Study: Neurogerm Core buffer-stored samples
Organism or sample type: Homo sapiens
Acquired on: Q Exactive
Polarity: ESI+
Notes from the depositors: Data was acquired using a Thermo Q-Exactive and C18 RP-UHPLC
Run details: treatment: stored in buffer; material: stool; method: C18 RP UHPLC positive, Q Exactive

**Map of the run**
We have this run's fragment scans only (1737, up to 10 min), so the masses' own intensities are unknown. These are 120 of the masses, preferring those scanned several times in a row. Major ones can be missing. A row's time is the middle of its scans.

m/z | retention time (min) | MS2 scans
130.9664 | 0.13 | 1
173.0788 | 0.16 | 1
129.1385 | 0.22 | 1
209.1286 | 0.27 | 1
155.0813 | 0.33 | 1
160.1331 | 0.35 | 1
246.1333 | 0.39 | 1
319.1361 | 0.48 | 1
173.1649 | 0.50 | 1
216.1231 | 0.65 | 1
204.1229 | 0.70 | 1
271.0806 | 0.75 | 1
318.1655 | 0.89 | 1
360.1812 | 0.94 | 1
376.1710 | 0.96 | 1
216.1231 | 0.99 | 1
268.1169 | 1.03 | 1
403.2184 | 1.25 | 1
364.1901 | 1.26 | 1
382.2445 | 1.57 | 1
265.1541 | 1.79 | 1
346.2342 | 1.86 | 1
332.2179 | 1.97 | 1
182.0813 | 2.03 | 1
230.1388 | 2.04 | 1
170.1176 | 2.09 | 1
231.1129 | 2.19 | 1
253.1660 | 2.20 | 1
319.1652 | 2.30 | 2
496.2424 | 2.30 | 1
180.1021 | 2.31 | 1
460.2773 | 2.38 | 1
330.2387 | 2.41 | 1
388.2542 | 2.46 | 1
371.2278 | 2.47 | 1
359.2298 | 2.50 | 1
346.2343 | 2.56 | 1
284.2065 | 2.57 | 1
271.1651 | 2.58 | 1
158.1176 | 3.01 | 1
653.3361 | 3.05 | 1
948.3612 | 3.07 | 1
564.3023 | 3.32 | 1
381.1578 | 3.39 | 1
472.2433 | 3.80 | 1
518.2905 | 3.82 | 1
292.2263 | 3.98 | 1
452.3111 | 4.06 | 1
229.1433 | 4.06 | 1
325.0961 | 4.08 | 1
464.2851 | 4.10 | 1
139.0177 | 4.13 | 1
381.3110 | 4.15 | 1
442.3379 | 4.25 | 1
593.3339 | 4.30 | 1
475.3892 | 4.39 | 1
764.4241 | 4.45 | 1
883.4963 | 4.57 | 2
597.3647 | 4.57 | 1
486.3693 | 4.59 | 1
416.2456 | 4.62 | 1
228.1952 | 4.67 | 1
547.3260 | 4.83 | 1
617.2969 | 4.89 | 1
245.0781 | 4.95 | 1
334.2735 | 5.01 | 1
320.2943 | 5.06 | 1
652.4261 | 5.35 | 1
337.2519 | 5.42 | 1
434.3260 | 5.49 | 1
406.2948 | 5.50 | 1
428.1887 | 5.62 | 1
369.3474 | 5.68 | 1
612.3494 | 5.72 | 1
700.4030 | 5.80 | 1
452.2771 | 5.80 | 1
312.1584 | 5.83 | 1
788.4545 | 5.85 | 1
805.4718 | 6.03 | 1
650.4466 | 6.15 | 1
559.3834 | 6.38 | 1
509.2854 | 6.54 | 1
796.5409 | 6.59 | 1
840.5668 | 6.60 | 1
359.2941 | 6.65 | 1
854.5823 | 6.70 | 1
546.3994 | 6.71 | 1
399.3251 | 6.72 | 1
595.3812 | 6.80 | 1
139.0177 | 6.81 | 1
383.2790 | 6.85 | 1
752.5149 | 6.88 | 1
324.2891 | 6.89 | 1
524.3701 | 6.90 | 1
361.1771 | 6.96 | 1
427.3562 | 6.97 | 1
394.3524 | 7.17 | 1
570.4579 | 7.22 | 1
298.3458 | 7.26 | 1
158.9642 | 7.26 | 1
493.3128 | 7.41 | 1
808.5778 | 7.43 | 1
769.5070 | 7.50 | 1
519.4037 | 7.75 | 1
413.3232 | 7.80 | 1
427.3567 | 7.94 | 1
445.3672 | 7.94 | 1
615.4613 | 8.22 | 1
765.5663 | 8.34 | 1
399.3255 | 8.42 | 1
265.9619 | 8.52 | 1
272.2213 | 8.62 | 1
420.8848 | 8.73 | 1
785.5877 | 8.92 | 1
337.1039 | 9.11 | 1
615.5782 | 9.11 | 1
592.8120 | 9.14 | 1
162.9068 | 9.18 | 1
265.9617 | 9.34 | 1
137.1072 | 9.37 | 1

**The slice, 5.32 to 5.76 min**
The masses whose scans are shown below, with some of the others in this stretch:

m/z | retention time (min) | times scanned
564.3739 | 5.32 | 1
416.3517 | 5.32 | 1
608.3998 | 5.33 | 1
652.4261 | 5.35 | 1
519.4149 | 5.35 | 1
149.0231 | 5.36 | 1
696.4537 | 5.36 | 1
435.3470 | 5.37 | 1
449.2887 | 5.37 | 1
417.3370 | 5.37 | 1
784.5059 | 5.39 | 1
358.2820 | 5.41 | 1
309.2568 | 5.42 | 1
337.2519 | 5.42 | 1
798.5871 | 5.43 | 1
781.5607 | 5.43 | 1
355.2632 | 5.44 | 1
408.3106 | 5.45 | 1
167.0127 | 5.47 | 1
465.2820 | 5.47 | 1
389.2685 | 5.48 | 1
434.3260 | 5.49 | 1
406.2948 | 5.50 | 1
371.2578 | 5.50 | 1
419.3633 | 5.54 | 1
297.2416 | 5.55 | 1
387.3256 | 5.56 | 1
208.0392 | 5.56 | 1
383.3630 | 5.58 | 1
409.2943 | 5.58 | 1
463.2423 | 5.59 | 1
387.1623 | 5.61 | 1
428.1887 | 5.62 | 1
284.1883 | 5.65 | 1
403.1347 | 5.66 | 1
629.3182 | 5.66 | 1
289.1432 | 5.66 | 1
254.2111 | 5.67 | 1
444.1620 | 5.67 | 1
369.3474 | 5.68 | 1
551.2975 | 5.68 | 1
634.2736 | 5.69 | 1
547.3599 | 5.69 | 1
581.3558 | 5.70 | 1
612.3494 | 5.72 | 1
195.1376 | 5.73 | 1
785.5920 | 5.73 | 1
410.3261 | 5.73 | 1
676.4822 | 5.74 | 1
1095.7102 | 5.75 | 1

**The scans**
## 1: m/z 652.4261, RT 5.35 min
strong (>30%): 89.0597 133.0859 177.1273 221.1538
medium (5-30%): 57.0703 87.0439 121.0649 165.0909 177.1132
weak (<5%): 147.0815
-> Likely formula C32H58O12 ([M+NH4]+, ion C32H62NO12+). Class: Benzene and substituted derivatives.
Candidates for C32H58O12 [M+NH4]+, with the chance of each: CC(C)(C)c1ccc(OCCOCCOCCOCCOCCOCCOCCOCCOCCOCCOCCO)cc1 (in silico), p=0.22 | something else, p=0.78
Peaks: m/z 221.1538 C14H21O2+ | m/z 177.1273 C12H17O+ | m/z 165.0909 C10H13O2+ | m/z 133.0859 C6H13O3+ | m/z 121.0649 C8H9O+ | m/z 89.0597 C4H9O2+ | m/z 87.0439 C4H7O2+ | m/z 57.0703 C4H9+

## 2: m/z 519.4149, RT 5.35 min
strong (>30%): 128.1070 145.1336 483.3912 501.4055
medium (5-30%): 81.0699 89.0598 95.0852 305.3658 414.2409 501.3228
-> Likely formula C31H54N2O4 ([M+H]+, ion C31H55N2O4+). Class: Steroids and steroid derivatives.
Candidates for C31H54N2O4 [M+H]+, with the chance of each: CC(=O)NCCCCCNC(=O)CCC(C)C1CCC2C3CCC4CC(O)CCC4(C)C3CC(O)C12C (in silico), p=0.20 | CC(=O)NCCCCCNC(=O)CCC(C)C1CCC2C3CC(O)C4CC(O)CCC4(C)C3CCC12C (in silico), p=0.04 | something else, p=0.76
Peaks: m/z 501.4055 C31H53N2O3+ | m/z 145.1336 C7H17N2O+ | m/z 128.1070 C7H14NO+ | m/z 95.0852 C7H11+ | m/z 81.0699 C6H9+

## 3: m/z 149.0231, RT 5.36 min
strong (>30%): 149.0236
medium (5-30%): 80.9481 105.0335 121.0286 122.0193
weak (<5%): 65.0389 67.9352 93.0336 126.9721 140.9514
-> Composition C8H5O3+; not identified further. Possibly formed in the source.
Peaks: m/z 149.0236 C8H5O3+ (precursor) | m/z 121.0286 C7H5O2+ | m/z 105.0335 C7H5O+ | m/z 93.0336 C6H5O+ | m/z 65.0389 C5H5+

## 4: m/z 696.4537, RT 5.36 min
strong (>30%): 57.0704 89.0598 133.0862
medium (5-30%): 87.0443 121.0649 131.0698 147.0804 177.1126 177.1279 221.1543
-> Likely formula C34H62O13 ([M+NH4]+, ion C34H66NO13+).
Candidates for C34H62O13 [M+NH4]+, with the chance of each: CC(C)(C)c1ccc(OCCOCCOCCOCCOCCOCCOCCOCCOCCOCCOCCOCCO)cc1 (in silico), p=0.19 | Cc1ccc(C(C)C)c(OCCOCCOCCOCCOCCOCCOCCOCCOCCOCCOCCOCCO)c1, p=0.04 | something else, p=0.77
Peaks: m/z 221.1543 C14H21O2+ | m/z 177.1279 C12H17O+ | m/z 177.1126 C8H17O4+ | m/z 147.0804 C10H11O+ | m/z 133.0862 C6H13O3+ | m/z 131.0698 C6H11O3+ | m/z 121.0649 C8H9O+ | m/z 89.0598 C4H9O2+ | m/z 87.0443 C4H7O2+ | m/z 57.0704 C4H9+

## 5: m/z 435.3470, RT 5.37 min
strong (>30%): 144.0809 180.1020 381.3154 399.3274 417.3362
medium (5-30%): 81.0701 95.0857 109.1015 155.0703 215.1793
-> Ion formula probably C27H47O4+.
Peaks: m/z 417.3362 C27H45O3+ | m/z 399.3274 C27H43O2+ | m/z 381.3154 C27H41O+ | m/z 215.1793 C16H23+ | m/z 155.0703 C8H11O3+ | m/z 109.1015 C8H13+ | m/z 95.0857 C7H11+ | m/z 81.0701 C6H9+

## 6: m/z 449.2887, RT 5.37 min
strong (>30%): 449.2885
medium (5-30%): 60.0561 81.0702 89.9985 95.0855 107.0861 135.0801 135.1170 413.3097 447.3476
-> Ion formula probably C26H41O6+.
Candidates for C26H40O6 [M+H]+, with the chance of each: Lowdenic acid, CCCCCCCCCCC(C)CCCC1(C)C=CC(=C2C(=O)OC(CC(=O)O)C2=O)O1, p=0.25 | something else, p=0.75
Peaks: m/z 449.2885 C26H41O6+ (precursor) | m/z 135.1170 C10H15+ | m/z 135.0801 C9H11O+ | m/z 107.0861 C8H11+ | m/z 95.0855 C7H11+ | m/z 81.0702 C6H9+

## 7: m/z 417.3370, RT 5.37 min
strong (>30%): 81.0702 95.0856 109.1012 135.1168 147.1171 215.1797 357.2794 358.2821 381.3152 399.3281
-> Likely formula C27H48O5 ([M+H-2H2O]+, ion C27H45O3+).
Candidates for C27H48O5 [M+H-2H2O]+, with the chance of each: CC(CO)CC(O)CC(C)C1CCC2C3C(O)CC4CC(O)CCC4(C)C3CC(O)C12C, p=0.06 | Latimerol, CC(CCCC(CO)CO)C1CCC2C3C(O)CC4CC(O)CCC4(C)C3CC(O)C12C, p=0.05 | 5beta-Bufol, CC(CCCC(C)(O)CO)C1CCC2C3C(O)CC4CC(O)CCC4(C)C3CC(O)C12C, p=0.04 | something else, p=0.85
Peaks: m/z 381.3152 C27H41O+ | m/z 357.2794 C24H37O2+ | m/z 215.1797 C16H23+ | m/z 147.1171 C11H15+ | m/z 135.1168 C10H15+ | m/z 109.1012 C8H13+ | m/z 95.0856 C7H11+ | m/z 81.0702 C6H9+

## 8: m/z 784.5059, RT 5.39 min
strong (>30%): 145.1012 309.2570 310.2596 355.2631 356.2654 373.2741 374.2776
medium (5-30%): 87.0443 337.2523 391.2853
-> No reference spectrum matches. No confident formula. By mass alone: 145.1012 C11H13+, 87.0443 C4H7O2+.

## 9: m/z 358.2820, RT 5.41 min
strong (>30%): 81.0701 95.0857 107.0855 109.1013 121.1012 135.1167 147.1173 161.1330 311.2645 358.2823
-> Ion formula probably C24H37O2+. What was isolated is the M+1 isotope of that ion.

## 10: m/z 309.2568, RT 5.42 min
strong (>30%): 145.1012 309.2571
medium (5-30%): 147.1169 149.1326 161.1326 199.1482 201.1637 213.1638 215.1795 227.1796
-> Ion formula probably C23H33+. This ion alone may not settle the call.
Peaks: m/z 309.2571 C23H33+ (precursor) | m/z 227.1796 C17H23+ | m/z 215.1795 C16H23+ | m/z 213.1638 C16H21+ | m/z 201.1637 C15H21+ | m/z 199.1482 C15H19+ | m/z 161.1326 C12H17+ | m/z 149.1326 C11H17+ | m/z 147.1169 C11H15+ | m/z 145.1012 C11H13+

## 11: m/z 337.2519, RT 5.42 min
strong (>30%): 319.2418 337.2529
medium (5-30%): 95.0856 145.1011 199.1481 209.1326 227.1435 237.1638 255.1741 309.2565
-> Composition C24H33O+; not identified further.
Peaks: m/z 337.2529 C24H33O+ (precursor) | m/z 319.2418 C24H31+ | m/z 309.2565 C23H33+ | m/z 255.1741 C18H23O+ | m/z 237.1638 C18H21+ | m/z 227.1435 C16H19O+ | m/z 209.1326 C16H17+ | m/z 199.1481 C15H19+ | m/z 145.1011 C11H13+ | m/z 95.0856 C7H11+

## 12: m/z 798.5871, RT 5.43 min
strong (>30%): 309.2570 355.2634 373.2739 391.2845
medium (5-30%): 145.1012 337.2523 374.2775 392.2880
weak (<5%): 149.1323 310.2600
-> [2M+NH4]+ of C24H38O4; best candidate, uncertain: 12-Ketolithocholic acid, CC(CCC(=O)O)C1CCC2C3CCC4CC(O)CCC4(C)C3CC(=O)C12C. This ion alone may not settle the call.
Peaks: m/z 391.2845 C24H39O4+ | m/z 373.2739 C24H37O3+ | m/z 355.2634 C24H35O2+ | m/z 337.2523 C24H33O+ | m/z 309.2570 C23H33+ | m/z 149.1323 C11H17+ | m/z 145.1012 C11H13+

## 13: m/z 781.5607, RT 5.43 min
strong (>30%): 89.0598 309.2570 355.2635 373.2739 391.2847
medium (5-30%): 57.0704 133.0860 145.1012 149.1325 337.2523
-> Appears at about the same time as scan 12, and the two masses fit one molecule, C24H38O4, as [2M+NH4]+ there and [2M+H]+ here. So this ion is probably C48H77O8+.
Peaks: m/z 391.2847 C24H39O4+ | m/z 373.2739 C24H37O3+ | m/z 355.2635 C24H35O2+ | m/z 337.2523 C24H33O+ | m/z 309.2570 C23H33+ | m/z 149.1325 C11H17+ | m/z 145.1012 C11H13+ | m/z 57.0704 C4H9+

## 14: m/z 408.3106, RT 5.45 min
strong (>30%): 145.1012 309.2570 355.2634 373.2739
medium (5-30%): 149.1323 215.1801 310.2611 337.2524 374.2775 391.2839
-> Elutes with scan 12, and the two masses fit one molecule, C24H38O4, as [2M+NH4]+ there and [M+NH4]+ here. Level 3: C24H38O4 | [M+NH4]+ | 12-Ketolithocholic acid or isomer | C1CC2(C)C(CCC3C2CC(=O)C2(C)C(C(C)CCC(=O)O)CCC32)CC1O.
Peaks: m/z 391.2839 C24H39O4+ | m/z 373.2739 C24H37O3+ | m/z 355.2634 C24H35O2+ | m/z 337.2524 C24H33O+ | m/z 309.2570 C23H33+ | m/z 215.1801 C16H23+ | m/z 149.1323 C11H17+ | m/z 145.1012 C11H13+

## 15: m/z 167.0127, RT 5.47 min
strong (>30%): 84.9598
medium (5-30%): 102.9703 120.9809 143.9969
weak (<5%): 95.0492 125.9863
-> Reads as inorganic or metal-containing ion.

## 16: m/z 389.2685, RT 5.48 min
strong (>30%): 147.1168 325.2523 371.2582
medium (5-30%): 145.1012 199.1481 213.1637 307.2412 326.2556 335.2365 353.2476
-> Composition C24H37O4+; not identified further.
Peaks: m/z 371.2582 C24H35O3+ | m/z 353.2476 C24H33O2+ | m/z 335.2365 C24H31O+ | m/z 325.2523 C23H33O+ | m/z 307.2412 C23H31+ | m/z 213.1637 C16H21+ | m/z 199.1481 C15H19+ | m/z 147.1168 C11H15+ | m/z 145.1012 C11H13+

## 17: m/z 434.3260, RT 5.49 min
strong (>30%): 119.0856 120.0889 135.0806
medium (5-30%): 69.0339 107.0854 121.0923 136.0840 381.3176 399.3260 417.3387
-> Ion formula probably C26H44NO4+. This scan alone may not settle the call.
Peaks: m/z 135.0806 C9H11O+ | m/z 119.0856 C9H11+ | m/z 107.0854 C8H11+ | m/z 69.0339 C4H5O+

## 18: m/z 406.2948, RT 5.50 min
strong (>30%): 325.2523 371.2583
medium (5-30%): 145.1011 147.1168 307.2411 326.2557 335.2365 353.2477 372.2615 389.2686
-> Composition C24H40NO4+; not identified further.
Peaks: m/z 389.2686 C24H37O4+ | m/z 371.2583 C24H35O3+ | m/z 353.2477 C24H33O2+ | m/z 335.2365 C24H31O+ | m/z 325.2523 C23H33O+ | m/z 307.2411 C23H31+ | m/z 147.1168 C11H15+ | m/z 145.1011 C11H13+

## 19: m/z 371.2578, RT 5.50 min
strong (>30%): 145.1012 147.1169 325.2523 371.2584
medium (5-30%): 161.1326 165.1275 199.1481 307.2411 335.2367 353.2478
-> Composition C24H35O3+; not identified further.
Peaks: m/z 371.2584 C24H35O3+ (precursor) | m/z 353.2478 C24H33O2+ | m/z 335.2367 C24H31O+ | m/z 325.2523 C23H33O+ | m/z 307.2411 C23H31+ | m/z 199.1481 C15H19+ | m/z 165.1275 C11H17O+ | m/z 161.1326 C12H17+ | m/z 147.1169 C11H15+ | m/z 145.1012 C11H13+

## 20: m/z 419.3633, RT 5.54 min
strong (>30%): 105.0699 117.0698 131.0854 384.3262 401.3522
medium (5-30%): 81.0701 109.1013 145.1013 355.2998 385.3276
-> Likely formula C26H46N2O2 ([M+H]+, ion C26H47N2O2+).
Peaks: m/z 401.3522 C26H45N2O+ | m/z 384.3262 C26H42NO+ | m/z 355.2998 C25H39O+ | m/z 145.1013 C11H13+ | m/z 131.0854 C10H11+ | m/z 117.0698 C9H9+ | m/z 109.1013 C8H13+ | m/z 105.0699 C8H9+ | m/z 81.0701 C6H9+

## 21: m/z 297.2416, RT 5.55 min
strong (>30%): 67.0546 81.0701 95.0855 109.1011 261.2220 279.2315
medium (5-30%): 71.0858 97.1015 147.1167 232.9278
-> Composition C18H33O3+; not identified further.
Peaks: m/z 279.2315 C18H31O2+ | m/z 261.2220 C18H29O+ | m/z 147.1167 C11H15+ | m/z 109.1011 C8H13+ | m/z 97.1015 C7H13+ | m/z 95.0855 C7H11+ | m/z 81.0701 C6H9+ | m/z 71.0858 C5H11+ | m/z 67.0546 C5H7+

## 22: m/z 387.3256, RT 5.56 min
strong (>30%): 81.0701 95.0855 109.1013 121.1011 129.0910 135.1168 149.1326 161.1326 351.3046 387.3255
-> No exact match. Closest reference: 24(S)-hydroxycholesterol, CC(C)C(O)CCC(C)C1CCC2C3CC=C4CC(O)CCC4(C)C3CCC12C ([M+H-H2O]+ 385.3465), shifted by +1.9793 (+O -CH2). Ion formula C26H43O2+. Treat the relationship as a lead only.
Peaks: m/z 387.3255 C26H43O2+ (precursor) | m/z 161.1326 C12H17+ | m/z 149.1326 C11H17+ | m/z 135.1168 C10H15+ | m/z 129.0910 C7H13O2+ | m/z 121.1011 C9H13+ | m/z 109.1013 C8H13+ | m/z 95.0855 C7H11+ | m/z 81.0701 C6H9+

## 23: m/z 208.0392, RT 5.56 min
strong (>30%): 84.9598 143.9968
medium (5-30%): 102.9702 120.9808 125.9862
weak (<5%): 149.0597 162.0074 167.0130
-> Probably not a sample metabolite as such: calcium adduct ion, CaC7H10N3O2+.

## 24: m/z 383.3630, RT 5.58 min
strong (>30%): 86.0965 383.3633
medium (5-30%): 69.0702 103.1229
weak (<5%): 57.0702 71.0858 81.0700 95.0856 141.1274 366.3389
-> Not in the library, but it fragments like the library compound (CCCCCCCCCCCCCCC(=O)NCCCCCN) offset by +56.0262 = +C3H4O. So [M+H]+ of C23H46N2O2. Treat the relationship as a lead only.
Peaks: m/z 383.3633 C23H47N2O2+ (precursor) | m/z 141.1274 C9H17O+ | m/z 103.1229 C5H15N2+ | m/z 95.0856 C7H11+ | m/z 86.0965 C5H12N+ | m/z 81.0700 C6H9+

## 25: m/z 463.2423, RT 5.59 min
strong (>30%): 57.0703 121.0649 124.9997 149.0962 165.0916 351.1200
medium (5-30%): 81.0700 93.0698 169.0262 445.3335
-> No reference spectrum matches. No confident formula. By mass alone: 165.0916 C10H13O2+, 149.0962 C10H13O+, 121.0649 C8H9O+, 93.0698 C7H9+, 81.0700 C6H9+, 57.0703 C4H9+.

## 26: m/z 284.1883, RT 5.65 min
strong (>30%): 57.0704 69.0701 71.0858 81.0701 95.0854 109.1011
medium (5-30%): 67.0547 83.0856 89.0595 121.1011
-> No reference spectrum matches. No confident formula. By mass alone: 121.1011 C9H13+, 109.1011 C8H13+, 95.0854 C7H11+, 83.0856 C6H11+, 81.0701 C6H9+, 71.0858 C5H11+, 69.0701 C5H9+, 67.0547 C5H7+, 57.0704 C4H9+.

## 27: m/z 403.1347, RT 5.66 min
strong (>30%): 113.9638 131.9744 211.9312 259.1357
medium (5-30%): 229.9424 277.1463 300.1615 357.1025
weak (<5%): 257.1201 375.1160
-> Probably not a sample metabolite as such: iron adduct ion, FeC16H31N2O4S+.

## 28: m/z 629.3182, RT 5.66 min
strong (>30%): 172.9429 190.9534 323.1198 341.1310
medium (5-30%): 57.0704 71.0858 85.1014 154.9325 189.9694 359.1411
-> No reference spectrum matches. No confident formula. By mass alone: 85.1014 C6H13+, 71.0858 C5H11+, 57.0704 C4H9+.

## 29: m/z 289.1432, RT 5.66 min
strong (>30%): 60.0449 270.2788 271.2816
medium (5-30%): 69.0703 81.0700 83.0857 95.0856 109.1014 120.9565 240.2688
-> Ion formula probably C17H21O4+. Much of the strong signal is not assigned to this ion.

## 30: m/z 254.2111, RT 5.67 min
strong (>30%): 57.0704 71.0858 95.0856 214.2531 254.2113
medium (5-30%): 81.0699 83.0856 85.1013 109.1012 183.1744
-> [M+H-H2O]+ of C15H29NO3; a weak lead is N-Dodecanoyl-N-methylglycine, CCCCCCCCCCCC(=O)N(C)CC(=O)O or something close to it.
Peaks: m/z 254.2113 C15H28NO2+ (precursor) | m/z 183.1744 C12H23O+ | m/z 109.1012 C8H13+ | m/z 95.0856 C7H11+ | m/z 85.1013 C6H13+ | m/z 83.0856 C6H11+ | m/z 81.0699 C6H9+ | m/z 71.0858 C5H11+ | m/z 57.0704 C4H9+

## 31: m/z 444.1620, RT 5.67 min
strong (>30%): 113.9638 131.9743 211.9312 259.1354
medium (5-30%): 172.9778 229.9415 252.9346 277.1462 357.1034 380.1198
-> Probably not a sample metabolite as such: iron adduct ion, FeC18H34N3O4S+.

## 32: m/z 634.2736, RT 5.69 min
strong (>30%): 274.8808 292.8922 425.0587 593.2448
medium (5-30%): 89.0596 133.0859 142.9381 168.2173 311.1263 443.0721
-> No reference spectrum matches. No confident formula. By mass alone: 133.0859 C6H13O3+, 89.0596 C4H9O2+.

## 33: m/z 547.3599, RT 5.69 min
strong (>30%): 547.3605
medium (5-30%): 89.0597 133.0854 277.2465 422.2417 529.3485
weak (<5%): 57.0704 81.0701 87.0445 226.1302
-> Ion formula probably C30H52NaO7+. This ion alone may not settle the call.

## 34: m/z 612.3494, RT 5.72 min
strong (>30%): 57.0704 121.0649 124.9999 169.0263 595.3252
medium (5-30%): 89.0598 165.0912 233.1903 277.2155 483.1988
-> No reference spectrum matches. Candidate ion formulas, none certain: C28H55NO11P+, score 0.70; C33H51NNaO8+, score 0.28. If C28H55NO11P+: fragment formulas: 595.3252 C28H52O11P+, 483.1988 C20H36O11P+, 277.2155 C18H29O2+, 233.1903 C16H25O+, 169.0263 C4H10O5P+, 165.0912 C10H13O2+, 124.9999 C2H6O4P+, 121.0649 C8H9O+, 89.0598 C4H9O2+, 57.0704 C4H9+. Mass differences fit NH3 to 595.3252.

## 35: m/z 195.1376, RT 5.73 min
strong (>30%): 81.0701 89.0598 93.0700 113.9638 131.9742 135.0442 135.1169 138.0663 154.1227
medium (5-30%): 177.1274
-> Likely formula C12H18O2 ([M+H]+, ion C12H19O2+).

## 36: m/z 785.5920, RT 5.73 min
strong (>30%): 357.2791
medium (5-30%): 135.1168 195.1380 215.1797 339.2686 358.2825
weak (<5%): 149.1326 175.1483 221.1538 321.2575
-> Composition C48H81O8+; not identified further.
Peaks: m/z 357.2791 C24H37O2+ | m/z 339.2686 C24H35O+ | m/z 321.2575 C24H33+ | m/z 221.1538 C14H21O2+ | m/z 215.1797 C16H23+ | m/z 195.1380 C12H19O2+ | m/z 175.1483 C13H19+ | m/z 149.1326 C11H17+ | m/z 135.1168 C10H15+

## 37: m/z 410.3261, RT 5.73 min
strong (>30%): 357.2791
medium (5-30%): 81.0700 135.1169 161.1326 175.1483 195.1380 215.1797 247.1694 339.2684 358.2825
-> Neutral formula C24H40O4 ([M+NH4]+); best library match Deoxycholic acid, SMILES CC(CCC(=O)O)C1CCC2C3CCC4CC(O)CCC4(C)C3CC(O)C12C. The isomer ChenoDeoxyCholic acid (CC(CCC(=O)O)C1CCC2C3C(O)CC4CC(O)CCC4(C)C3CCC12C) fits about as well.
Peaks: m/z 357.2791 C24H37O2+ | m/z 339.2684 C24H35O+ | m/z 215.1797 C16H23+ | m/z 195.1380 C12H19O2+ | m/z 175.1483 C13H19+ | m/z 161.1326 C12H17+ | m/z 135.1169 C10H15+ | m/z 81.0700 C6H9+

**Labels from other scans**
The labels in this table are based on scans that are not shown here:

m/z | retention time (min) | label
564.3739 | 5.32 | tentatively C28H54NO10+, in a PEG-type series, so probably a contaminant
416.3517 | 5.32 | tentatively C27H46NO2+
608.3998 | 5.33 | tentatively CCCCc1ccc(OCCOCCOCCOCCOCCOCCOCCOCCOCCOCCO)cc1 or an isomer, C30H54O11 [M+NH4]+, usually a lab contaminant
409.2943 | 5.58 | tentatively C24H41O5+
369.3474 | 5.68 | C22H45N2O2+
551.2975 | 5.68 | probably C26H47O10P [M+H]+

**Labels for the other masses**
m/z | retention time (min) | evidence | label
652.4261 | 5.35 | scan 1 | probably C32H58O12 [M+NH4]+, in a PEG-type series, so probably a contaminant
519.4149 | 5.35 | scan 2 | probably C31H54N2O4 [M+H]+
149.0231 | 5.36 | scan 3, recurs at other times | C8H5O3+ (perhaps background, or a peak's tail)
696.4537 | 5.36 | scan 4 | probably C34H62O13 [M+NH4]+, in a PEG-type series, so probably a contaminant
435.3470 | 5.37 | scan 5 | tentatively C27H47O4+
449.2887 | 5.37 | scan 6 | tentatively C26H41O6+
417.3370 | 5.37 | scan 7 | probably C27H48O5 [M+H-2H2O]+
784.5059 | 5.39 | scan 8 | not assigned
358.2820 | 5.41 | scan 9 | perhaps an isotope peak of C24H37O2+
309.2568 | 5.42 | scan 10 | tentatively C23H33+
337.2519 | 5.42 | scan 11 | C24H33O+
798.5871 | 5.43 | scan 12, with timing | probably [2M+NH4]+ of the molecule that gives 408.3106 (tentatively 12-Ketolithocholic acid or an isomer)
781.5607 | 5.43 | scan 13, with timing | probably [2M+H]+ of the molecule that gives 408.3106 (tentatively 12-Ketolithocholic acid or an isomer)
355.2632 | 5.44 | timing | probably [M+H-2H2O]+ of the molecule that gives 408.3106 (tentatively 12-Ketolithocholic acid or an isomer)
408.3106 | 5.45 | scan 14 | tentatively 12-Ketolithocholic acid or an isomer, C24H38O4 [M+NH4]+
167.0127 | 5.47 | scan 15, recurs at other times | probably an inorganic or metal-containing ion (perhaps background, or a peak's tail)
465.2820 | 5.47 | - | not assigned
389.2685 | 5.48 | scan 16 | C24H37O4+
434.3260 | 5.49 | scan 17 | tentatively C26H44NO4+
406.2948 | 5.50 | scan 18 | C24H40NO4+
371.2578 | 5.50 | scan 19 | C24H35O3+
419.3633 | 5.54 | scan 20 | probably C26H46N2O2 [M+H]+
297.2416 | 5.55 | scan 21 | C18H33O3+
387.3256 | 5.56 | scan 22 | C26H43O2+
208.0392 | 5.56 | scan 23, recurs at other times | probably a calcium adduct ion (perhaps background, or a peak's tail)
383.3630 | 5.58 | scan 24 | probably C23H46N2O2 [M+H]+
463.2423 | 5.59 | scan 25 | not assigned
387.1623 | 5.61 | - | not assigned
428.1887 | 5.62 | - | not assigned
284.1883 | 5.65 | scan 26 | not assigned
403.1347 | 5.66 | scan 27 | probably an iron adduct ion
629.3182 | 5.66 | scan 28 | not assigned
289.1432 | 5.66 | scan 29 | tentatively C17H21O4+ (the spectrum may be mixed)
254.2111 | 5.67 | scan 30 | tentatively N-Dodecanoyl-N-methylglycine or an isomer, C15H29NO3 [M+H-H2O]+, usually a lab contaminant
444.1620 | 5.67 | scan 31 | probably an iron adduct ion
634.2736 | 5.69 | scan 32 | not assigned
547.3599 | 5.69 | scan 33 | tentatively C30H52NaO7+
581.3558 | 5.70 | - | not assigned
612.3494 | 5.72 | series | likely an ethoxylated polymer, in a series with steps of C2H4O
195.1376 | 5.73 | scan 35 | probably C12H18O2 [M+H]+
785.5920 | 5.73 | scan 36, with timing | probably [2M+H]+ of the molecule that gives 410.3261 (putatively Deoxycholic acid or an isomer)
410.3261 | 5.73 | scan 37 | putatively Deoxycholic acid or an isomer, C24H40O4 [M+NH4]+
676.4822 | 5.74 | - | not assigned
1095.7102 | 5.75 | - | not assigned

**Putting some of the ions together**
- At 5.45 min, 4 masses probably come from one molecule, tentatively 12-Ketolithocholic acid or an isomer (C24H38O4): 408.3106 [M+NH4]+, 355.2632 [M+H-2H2O]+, 781.5607 [2M+H]+ and 798.5871 [2M+NH4]+.
- At 5.73 min, 2 masses probably come from one molecule, putatively Deoxycholic acid or an isomer (C24H40O4): 410.3261 [M+NH4]+ and 785.5920 [2M+H]+.